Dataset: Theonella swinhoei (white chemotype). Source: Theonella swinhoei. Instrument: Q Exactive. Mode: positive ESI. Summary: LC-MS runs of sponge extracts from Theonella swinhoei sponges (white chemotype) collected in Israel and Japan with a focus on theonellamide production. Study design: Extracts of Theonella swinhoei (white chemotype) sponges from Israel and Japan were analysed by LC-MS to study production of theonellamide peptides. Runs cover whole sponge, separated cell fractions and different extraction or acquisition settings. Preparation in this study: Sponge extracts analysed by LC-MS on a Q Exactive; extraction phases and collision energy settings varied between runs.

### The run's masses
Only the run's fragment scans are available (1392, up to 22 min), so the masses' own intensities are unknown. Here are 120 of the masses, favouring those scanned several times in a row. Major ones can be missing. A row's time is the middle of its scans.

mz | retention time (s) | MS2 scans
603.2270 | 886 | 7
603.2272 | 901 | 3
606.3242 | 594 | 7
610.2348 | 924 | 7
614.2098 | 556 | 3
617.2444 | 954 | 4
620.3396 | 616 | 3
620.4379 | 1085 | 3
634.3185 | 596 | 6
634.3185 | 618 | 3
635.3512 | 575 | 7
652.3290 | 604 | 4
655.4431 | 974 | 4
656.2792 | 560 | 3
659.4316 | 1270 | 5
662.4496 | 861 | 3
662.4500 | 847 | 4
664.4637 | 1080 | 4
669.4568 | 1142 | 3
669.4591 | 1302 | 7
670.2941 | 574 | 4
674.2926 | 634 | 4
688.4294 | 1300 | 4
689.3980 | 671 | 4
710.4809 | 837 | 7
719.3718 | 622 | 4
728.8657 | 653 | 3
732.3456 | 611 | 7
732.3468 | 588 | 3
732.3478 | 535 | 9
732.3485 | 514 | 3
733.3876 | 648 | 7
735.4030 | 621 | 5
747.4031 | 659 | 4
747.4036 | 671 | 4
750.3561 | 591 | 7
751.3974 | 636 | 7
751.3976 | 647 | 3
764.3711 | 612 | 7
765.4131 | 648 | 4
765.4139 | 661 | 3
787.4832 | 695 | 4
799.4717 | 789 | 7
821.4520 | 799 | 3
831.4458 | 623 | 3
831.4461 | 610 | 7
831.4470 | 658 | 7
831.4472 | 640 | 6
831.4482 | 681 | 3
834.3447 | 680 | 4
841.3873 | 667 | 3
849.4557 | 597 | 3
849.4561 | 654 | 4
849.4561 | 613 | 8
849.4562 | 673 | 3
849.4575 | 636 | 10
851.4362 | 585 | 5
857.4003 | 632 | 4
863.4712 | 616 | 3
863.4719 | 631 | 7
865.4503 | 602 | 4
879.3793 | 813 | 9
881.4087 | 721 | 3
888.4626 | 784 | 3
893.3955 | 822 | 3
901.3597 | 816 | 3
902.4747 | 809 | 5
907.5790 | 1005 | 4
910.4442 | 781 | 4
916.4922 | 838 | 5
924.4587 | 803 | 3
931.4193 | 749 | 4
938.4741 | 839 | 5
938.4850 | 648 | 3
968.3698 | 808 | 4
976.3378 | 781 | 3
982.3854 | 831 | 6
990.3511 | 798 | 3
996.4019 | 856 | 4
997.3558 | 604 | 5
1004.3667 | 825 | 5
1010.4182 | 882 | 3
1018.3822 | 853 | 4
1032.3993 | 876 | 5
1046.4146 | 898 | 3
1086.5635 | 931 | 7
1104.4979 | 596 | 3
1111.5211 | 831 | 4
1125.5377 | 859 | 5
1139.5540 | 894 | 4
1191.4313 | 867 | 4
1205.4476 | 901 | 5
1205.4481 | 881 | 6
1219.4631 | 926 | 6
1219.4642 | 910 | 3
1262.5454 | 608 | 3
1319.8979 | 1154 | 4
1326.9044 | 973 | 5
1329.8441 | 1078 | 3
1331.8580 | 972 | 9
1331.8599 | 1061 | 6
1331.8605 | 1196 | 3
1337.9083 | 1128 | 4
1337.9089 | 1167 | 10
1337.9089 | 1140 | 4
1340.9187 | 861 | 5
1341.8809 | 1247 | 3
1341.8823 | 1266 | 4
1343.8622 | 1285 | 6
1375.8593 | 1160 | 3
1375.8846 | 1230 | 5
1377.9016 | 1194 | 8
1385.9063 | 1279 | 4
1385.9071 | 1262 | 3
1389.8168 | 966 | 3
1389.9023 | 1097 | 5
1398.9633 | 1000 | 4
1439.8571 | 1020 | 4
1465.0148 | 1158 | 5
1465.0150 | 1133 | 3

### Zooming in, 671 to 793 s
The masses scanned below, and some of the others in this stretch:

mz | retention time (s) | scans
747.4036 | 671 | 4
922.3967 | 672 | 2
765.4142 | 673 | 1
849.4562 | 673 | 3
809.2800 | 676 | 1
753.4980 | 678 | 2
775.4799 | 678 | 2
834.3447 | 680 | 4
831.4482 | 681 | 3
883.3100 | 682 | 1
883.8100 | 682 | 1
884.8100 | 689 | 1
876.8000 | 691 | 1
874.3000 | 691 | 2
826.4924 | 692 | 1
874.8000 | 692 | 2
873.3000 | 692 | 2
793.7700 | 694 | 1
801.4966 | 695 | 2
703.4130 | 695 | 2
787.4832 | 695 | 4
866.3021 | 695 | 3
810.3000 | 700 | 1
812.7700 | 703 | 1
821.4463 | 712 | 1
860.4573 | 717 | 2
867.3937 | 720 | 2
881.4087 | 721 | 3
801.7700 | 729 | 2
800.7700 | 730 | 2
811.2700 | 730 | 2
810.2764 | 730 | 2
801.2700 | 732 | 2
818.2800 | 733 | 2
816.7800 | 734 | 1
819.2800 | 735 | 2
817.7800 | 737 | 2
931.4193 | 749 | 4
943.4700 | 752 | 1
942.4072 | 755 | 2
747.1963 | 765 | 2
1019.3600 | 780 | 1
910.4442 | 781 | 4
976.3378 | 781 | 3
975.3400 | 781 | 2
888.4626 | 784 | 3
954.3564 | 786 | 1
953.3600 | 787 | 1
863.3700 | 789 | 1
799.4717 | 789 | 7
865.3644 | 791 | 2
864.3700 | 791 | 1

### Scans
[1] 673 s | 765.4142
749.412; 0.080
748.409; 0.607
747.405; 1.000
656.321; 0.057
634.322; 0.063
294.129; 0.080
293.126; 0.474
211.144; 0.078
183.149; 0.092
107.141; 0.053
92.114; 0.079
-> Tentative composition C35H57N8O11+. This ion alone may not settle the call.
Annotated peaks: 747.405 C35H55N8O10+ (loss of H2O) | 634.322 C29H44N7O9+ (loss of C6H13NO2) | 183.149 C10H19N2O+

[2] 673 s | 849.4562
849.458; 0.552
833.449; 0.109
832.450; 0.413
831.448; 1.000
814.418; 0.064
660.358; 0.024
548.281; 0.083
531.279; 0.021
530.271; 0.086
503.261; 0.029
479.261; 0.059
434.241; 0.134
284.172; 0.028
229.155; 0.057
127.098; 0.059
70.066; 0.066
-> Mass differences fit H2O to 831.448. Small ions: 127.098 C5H11N4+, 70.066 C4H8N+. No confident formula. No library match.

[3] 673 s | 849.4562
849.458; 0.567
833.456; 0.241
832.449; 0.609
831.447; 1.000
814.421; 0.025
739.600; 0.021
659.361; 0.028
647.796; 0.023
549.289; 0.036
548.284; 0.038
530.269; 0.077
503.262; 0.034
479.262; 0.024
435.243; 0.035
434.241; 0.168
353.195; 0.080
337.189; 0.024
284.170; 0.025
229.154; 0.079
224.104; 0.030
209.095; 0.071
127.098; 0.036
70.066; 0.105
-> Mass differences fit H2O to 831.447. Small ions: 70.066 C4H8N+. No confident formula. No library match.

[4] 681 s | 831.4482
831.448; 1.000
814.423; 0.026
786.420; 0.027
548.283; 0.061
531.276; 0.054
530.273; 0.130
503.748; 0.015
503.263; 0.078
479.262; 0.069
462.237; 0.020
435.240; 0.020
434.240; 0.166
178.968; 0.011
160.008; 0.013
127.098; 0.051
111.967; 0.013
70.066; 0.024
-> Tentative composition C40H60N10NaO8+. This ion alone may not settle the call.
Annotated peaks: 831.448 precursor | 814.423 C40H57N9NaO8+ (loss of NH3) | 127.098 C5H11N4+ | 70.066 C4H8N+

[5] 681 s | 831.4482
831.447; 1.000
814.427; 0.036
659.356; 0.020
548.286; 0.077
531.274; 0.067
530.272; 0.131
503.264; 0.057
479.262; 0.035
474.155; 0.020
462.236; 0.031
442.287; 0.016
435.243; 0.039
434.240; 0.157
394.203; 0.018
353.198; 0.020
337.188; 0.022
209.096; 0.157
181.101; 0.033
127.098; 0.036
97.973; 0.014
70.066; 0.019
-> Tentative composition C40H60N10NaO8+. This ion alone may not settle the call.
Annotated peaks: 831.447 precursor | 814.427 C40H57N9NaO8+ (loss of NH3) | 209.096 C15H13O+ | 181.101 C14H13+ | 127.098 C5H11N4+ | 70.066 C4H8N+

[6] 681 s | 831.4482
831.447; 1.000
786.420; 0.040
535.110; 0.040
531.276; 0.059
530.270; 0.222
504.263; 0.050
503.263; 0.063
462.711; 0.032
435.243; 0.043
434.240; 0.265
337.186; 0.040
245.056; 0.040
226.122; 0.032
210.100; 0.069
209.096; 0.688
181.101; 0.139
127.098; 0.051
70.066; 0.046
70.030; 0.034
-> Tentative composition C40H60N10NaO8+. This ion alone may not settle the call.
Annotated peaks: 831.447 precursor | 209.096 C15H13O+ | 181.101 C14H13+ | 127.098 C5H11N4+ | 70.066 C4H8N+ | 70.030 C3H4NO+

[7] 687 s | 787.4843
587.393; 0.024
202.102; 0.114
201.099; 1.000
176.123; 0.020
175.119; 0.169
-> Tentative composition C38H63N10O8+. This scan alone may not settle the call.
Annotated peaks: 201.099 C7H13N4O3+ | 175.119 C6H15N4O2+

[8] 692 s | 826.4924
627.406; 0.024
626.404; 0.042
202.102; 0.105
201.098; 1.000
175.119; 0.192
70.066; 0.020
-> [M+H]+ of C40H63N11O8; a weak lead is CC(C)CC1NC(=O)C(C)NC(=O)C(NC(=O)NC(CCCNC(=N)N)C(=O)O)CCCCNC(=O)C(Cc2c[nH]c3ccccc23)NC(=O)C(CC(C)C)N(C)C1=O or something close to it.
Annotated peaks: 626.404 C33H52N7O5+ | 201.098 C7H13N4O3+ | 175.119 C6H15N4O2+
Ranked candidates for C40H63N11O8 [M+H]+: CC(C)CC1NC(=O)C(C)NC(=O)C(NC(=O)NC(CCCNC(=N)N)C(=O)O)CCCCNC(=O)C(Cc2c[nH]c3ccccc23)NC(=O)C(CC(C)C)N(C)C1=O 0.43 | other 0.57

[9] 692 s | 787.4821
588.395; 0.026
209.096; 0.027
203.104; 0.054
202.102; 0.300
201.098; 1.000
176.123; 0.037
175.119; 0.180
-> Ion formula C38H63N10O8+; adduct and structure open. Likely class: Carboxylic acids and derivatives. This scan alone may not settle the call.
Annotated peaks: 201.098 C7H13N4O3+ | 175.119 C6H15N4O2+

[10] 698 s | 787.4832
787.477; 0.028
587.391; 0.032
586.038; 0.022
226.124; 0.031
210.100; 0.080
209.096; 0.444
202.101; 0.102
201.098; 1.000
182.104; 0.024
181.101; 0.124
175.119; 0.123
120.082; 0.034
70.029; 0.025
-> Ion C38H63N10O8+, likely [M+H]+ of C38H62N10O8; structure open. This scan alone may not settle the call.
Annotated peaks: 787.477 precursor | 209.096 C15H13O+ | 201.098 C7H13N4O3+ | 181.101 C14H13+ | 175.119 C6H15N4O2+

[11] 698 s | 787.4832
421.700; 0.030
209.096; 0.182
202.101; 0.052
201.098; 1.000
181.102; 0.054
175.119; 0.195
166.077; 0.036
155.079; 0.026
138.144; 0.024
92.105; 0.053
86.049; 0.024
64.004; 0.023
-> Ion formula C38H63N10O8+; adduct and structure open. This scan alone may not settle the call.
Annotated peaks: 209.096 C13H11N3+• | 201.098 C7H13N4O3+ | 181.102 C14H13+ | 175.119 C6H15N4O2+

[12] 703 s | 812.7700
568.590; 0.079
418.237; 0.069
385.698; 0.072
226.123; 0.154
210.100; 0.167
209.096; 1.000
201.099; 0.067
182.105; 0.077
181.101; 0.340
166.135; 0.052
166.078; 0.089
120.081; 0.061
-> Small ions: 166.135 C9H16N3+, 120.081 C8H10N+. No confident formula. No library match.

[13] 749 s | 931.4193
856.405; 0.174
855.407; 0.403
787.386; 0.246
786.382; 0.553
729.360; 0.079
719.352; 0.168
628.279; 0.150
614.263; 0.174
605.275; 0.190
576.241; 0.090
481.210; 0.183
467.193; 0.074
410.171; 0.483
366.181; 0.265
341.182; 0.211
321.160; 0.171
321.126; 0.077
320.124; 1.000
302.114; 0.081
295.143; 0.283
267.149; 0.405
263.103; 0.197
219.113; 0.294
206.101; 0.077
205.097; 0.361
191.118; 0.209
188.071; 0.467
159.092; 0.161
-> Small ions: 159.092 C10H11N2+. Often a marker: 159.092 (tryptophan immonium); isomers are possible. No confident formula. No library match.

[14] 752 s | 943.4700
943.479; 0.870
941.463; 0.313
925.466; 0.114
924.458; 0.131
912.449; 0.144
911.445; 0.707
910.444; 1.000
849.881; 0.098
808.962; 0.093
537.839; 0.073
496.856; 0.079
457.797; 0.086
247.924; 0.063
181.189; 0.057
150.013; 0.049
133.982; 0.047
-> Tentative composition C51H67N4O13+.

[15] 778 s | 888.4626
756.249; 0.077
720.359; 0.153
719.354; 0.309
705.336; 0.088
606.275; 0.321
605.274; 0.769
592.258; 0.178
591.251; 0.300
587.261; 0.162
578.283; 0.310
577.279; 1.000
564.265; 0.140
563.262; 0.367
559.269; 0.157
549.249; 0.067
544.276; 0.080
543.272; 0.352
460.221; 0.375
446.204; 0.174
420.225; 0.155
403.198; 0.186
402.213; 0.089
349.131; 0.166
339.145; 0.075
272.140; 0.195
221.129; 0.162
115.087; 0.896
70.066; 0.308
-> Small ions: 115.087 C5H11N2O+, 70.066 C4H8N+. Often a marker: 70.066 (proline immonium); isomers are possible. No confident formula. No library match.

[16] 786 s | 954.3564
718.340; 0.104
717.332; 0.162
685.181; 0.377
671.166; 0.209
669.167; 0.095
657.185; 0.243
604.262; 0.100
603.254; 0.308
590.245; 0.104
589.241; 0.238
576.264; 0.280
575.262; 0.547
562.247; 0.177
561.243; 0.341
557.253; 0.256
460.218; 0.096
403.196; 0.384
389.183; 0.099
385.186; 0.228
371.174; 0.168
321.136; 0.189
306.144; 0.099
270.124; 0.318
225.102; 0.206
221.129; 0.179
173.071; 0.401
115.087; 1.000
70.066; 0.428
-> Small ions: 115.087 C5H11N2O+, 70.066 C4H8N+. Often a marker: 70.066 (proline immonium); isomers are possible. No confident formula. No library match.

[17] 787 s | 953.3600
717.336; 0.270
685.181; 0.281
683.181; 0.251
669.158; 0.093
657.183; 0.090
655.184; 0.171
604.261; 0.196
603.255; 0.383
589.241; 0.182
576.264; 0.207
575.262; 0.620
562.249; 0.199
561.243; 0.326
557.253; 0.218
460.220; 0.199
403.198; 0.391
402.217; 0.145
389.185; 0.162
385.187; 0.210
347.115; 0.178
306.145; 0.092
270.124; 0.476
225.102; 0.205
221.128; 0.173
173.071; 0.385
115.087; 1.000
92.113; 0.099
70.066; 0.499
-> Small ions: 115.087 C5H11N2O+, 70.066 C4H8N+. Often a marker: 70.066 (proline immonium); isomers are possible. No confident formula. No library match.

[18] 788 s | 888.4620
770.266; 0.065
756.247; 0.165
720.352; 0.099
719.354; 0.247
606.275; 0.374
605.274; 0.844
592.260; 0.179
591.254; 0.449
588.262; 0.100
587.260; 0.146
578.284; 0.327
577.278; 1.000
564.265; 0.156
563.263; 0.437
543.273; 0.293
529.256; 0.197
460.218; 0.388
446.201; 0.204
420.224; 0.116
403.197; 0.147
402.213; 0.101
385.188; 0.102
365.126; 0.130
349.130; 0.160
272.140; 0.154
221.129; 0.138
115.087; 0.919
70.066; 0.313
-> Small ions: 115.087 C5H11N2O+, 70.066 C4H8N+. Often a marker: 70.066 (proline immonium); isomers are possible. No confident formula. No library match.

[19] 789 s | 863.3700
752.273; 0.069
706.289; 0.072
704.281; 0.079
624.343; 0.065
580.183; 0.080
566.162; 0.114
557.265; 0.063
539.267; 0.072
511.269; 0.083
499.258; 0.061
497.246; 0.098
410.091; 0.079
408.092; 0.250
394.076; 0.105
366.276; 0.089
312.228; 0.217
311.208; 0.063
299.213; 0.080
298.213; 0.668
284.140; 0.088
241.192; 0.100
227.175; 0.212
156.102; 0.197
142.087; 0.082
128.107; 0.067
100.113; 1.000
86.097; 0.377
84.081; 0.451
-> Small ions: 100.113 C6H14N+, 86.097 C5H12N+, 84.081 C5H10N+. Often a marker: 86.097 (leucine or isoleucine immonium), 84.081 (lysine or pipecolate immonium); isomers are possible. No confident formula. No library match.

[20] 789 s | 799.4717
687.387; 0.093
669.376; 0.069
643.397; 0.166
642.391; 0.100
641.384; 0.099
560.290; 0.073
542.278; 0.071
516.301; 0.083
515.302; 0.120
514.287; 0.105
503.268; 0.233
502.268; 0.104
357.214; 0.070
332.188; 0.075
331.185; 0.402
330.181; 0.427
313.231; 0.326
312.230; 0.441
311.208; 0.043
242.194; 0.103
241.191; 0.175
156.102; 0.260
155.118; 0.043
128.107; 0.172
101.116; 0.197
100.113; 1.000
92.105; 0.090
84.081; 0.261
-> Ion C40H63N8O9+, likely [M+H]+ of C40H62N8O9; structure open.
Annotated peaks: 542.278 C30H40NO8+ | 502.268 C25H36N5O6+ | 313.231 C9H29N8O4+ | 312.230 C16H30N3O3+ | 241.191 C13H25N2O2+ | 156.102 C8H14NO2+ | 155.118 C8H15N2O+ | 128.107 C7H14NO+ | 100.113 C6H14N+ | 84.081 C5H10N+
Ranked candidates for C40H62N8O9 [M+H]+: CCC(C)C(NC(=O)NC1CCCCNC(=O)C(Cc2c[nH]c3ccc(O)cc23)NC(=O)C(CC(C)C)N(C)C(=O)C(CC(C)C)NC(=O)C(C)NC1=O)C(=O)O (in silico) 0.13 | CC(C)CC(NC(=O)NC1CCCCNC(=O)C(Cc2c[nH]c3ccc(O)cc23)NC(=O)C(CC(C)C)N(C)C(=O)C(CC(C)C)NC(=O)C(C)NC1=O)C(=O)O (in silico) 0.03 | other 0.84

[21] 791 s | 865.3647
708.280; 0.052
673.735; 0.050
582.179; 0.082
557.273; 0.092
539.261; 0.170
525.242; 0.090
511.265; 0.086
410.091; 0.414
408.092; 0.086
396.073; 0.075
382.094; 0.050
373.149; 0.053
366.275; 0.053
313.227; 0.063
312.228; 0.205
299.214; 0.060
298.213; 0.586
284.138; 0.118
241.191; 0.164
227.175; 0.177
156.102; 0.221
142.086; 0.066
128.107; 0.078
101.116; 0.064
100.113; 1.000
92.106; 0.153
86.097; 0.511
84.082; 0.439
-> Small ions: 100.113 C6H14N+, 86.097 C5H12N+, 84.082 C5H10N+. Often a marker: 86.097 (leucine or isoleucine immonium), 84.082 (lysine or pipecolate immonium); isomers are possible. No confident formula. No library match.

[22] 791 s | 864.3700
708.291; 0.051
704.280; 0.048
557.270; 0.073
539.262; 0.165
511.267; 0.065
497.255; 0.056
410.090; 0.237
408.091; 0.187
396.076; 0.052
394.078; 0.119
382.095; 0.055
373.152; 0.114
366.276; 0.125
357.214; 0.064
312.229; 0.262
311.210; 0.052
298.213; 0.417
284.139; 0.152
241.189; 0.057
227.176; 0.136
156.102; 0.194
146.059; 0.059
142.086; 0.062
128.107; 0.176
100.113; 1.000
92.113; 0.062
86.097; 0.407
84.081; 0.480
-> Small ions: 128.107 C7H14NO+, 100.113 C6H14N+, 86.097 C5H12N+, 84.081 C5H10N+. Often a marker: 86.097 (leucine or isoleucine immonium), 84.081 (lysine or pipecolate immonium); isomers are possible. No confident formula. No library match.

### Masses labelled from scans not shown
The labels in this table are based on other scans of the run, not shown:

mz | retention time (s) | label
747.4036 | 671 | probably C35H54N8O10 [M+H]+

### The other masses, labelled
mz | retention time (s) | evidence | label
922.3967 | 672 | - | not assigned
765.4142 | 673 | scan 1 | tentatively C35H57N8O11+
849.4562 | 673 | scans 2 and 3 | not assigned
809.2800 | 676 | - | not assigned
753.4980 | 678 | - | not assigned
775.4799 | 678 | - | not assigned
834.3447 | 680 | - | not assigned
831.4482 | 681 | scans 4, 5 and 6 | tentatively C40H60N10NaO8+
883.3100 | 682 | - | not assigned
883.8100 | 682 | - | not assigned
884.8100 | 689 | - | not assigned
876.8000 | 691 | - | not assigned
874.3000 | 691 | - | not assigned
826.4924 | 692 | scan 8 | tentatively CC(C)CC1NC(=O)C(C)NC(=O)C(NC(=O)NC(CCCNC(=N)N)C(=O)O)CCCCNC(=O)C(Cc2c[nH]c3ccccc23)NC(=O)C(CC(C)C)N(C)C1=O or an isomer, C40H63N11O8 [M+H]+
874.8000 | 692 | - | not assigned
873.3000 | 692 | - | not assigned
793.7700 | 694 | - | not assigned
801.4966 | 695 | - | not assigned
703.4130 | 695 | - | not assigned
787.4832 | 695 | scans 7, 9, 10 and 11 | probably C38H62N10O8 [M+H]+
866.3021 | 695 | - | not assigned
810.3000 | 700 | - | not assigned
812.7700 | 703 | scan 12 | not assigned
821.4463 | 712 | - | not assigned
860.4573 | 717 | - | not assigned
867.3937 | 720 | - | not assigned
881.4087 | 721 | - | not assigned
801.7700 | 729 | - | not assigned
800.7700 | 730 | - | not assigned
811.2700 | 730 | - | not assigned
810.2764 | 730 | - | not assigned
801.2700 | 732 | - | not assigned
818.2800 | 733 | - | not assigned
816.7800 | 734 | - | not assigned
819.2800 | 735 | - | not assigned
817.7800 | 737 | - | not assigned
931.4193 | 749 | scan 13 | not assigned
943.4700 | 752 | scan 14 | tentatively C51H67N4O13+
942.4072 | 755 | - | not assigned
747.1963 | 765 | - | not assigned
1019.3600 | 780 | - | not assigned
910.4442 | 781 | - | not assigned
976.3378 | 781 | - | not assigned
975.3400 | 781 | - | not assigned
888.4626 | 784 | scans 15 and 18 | not assigned
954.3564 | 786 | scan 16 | not assigned
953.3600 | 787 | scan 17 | not assigned
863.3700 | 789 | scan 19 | not assigned
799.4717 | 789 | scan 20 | probably C40H62N8O9 [M+H]+
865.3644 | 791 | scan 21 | not assigned
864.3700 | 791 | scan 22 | not assigned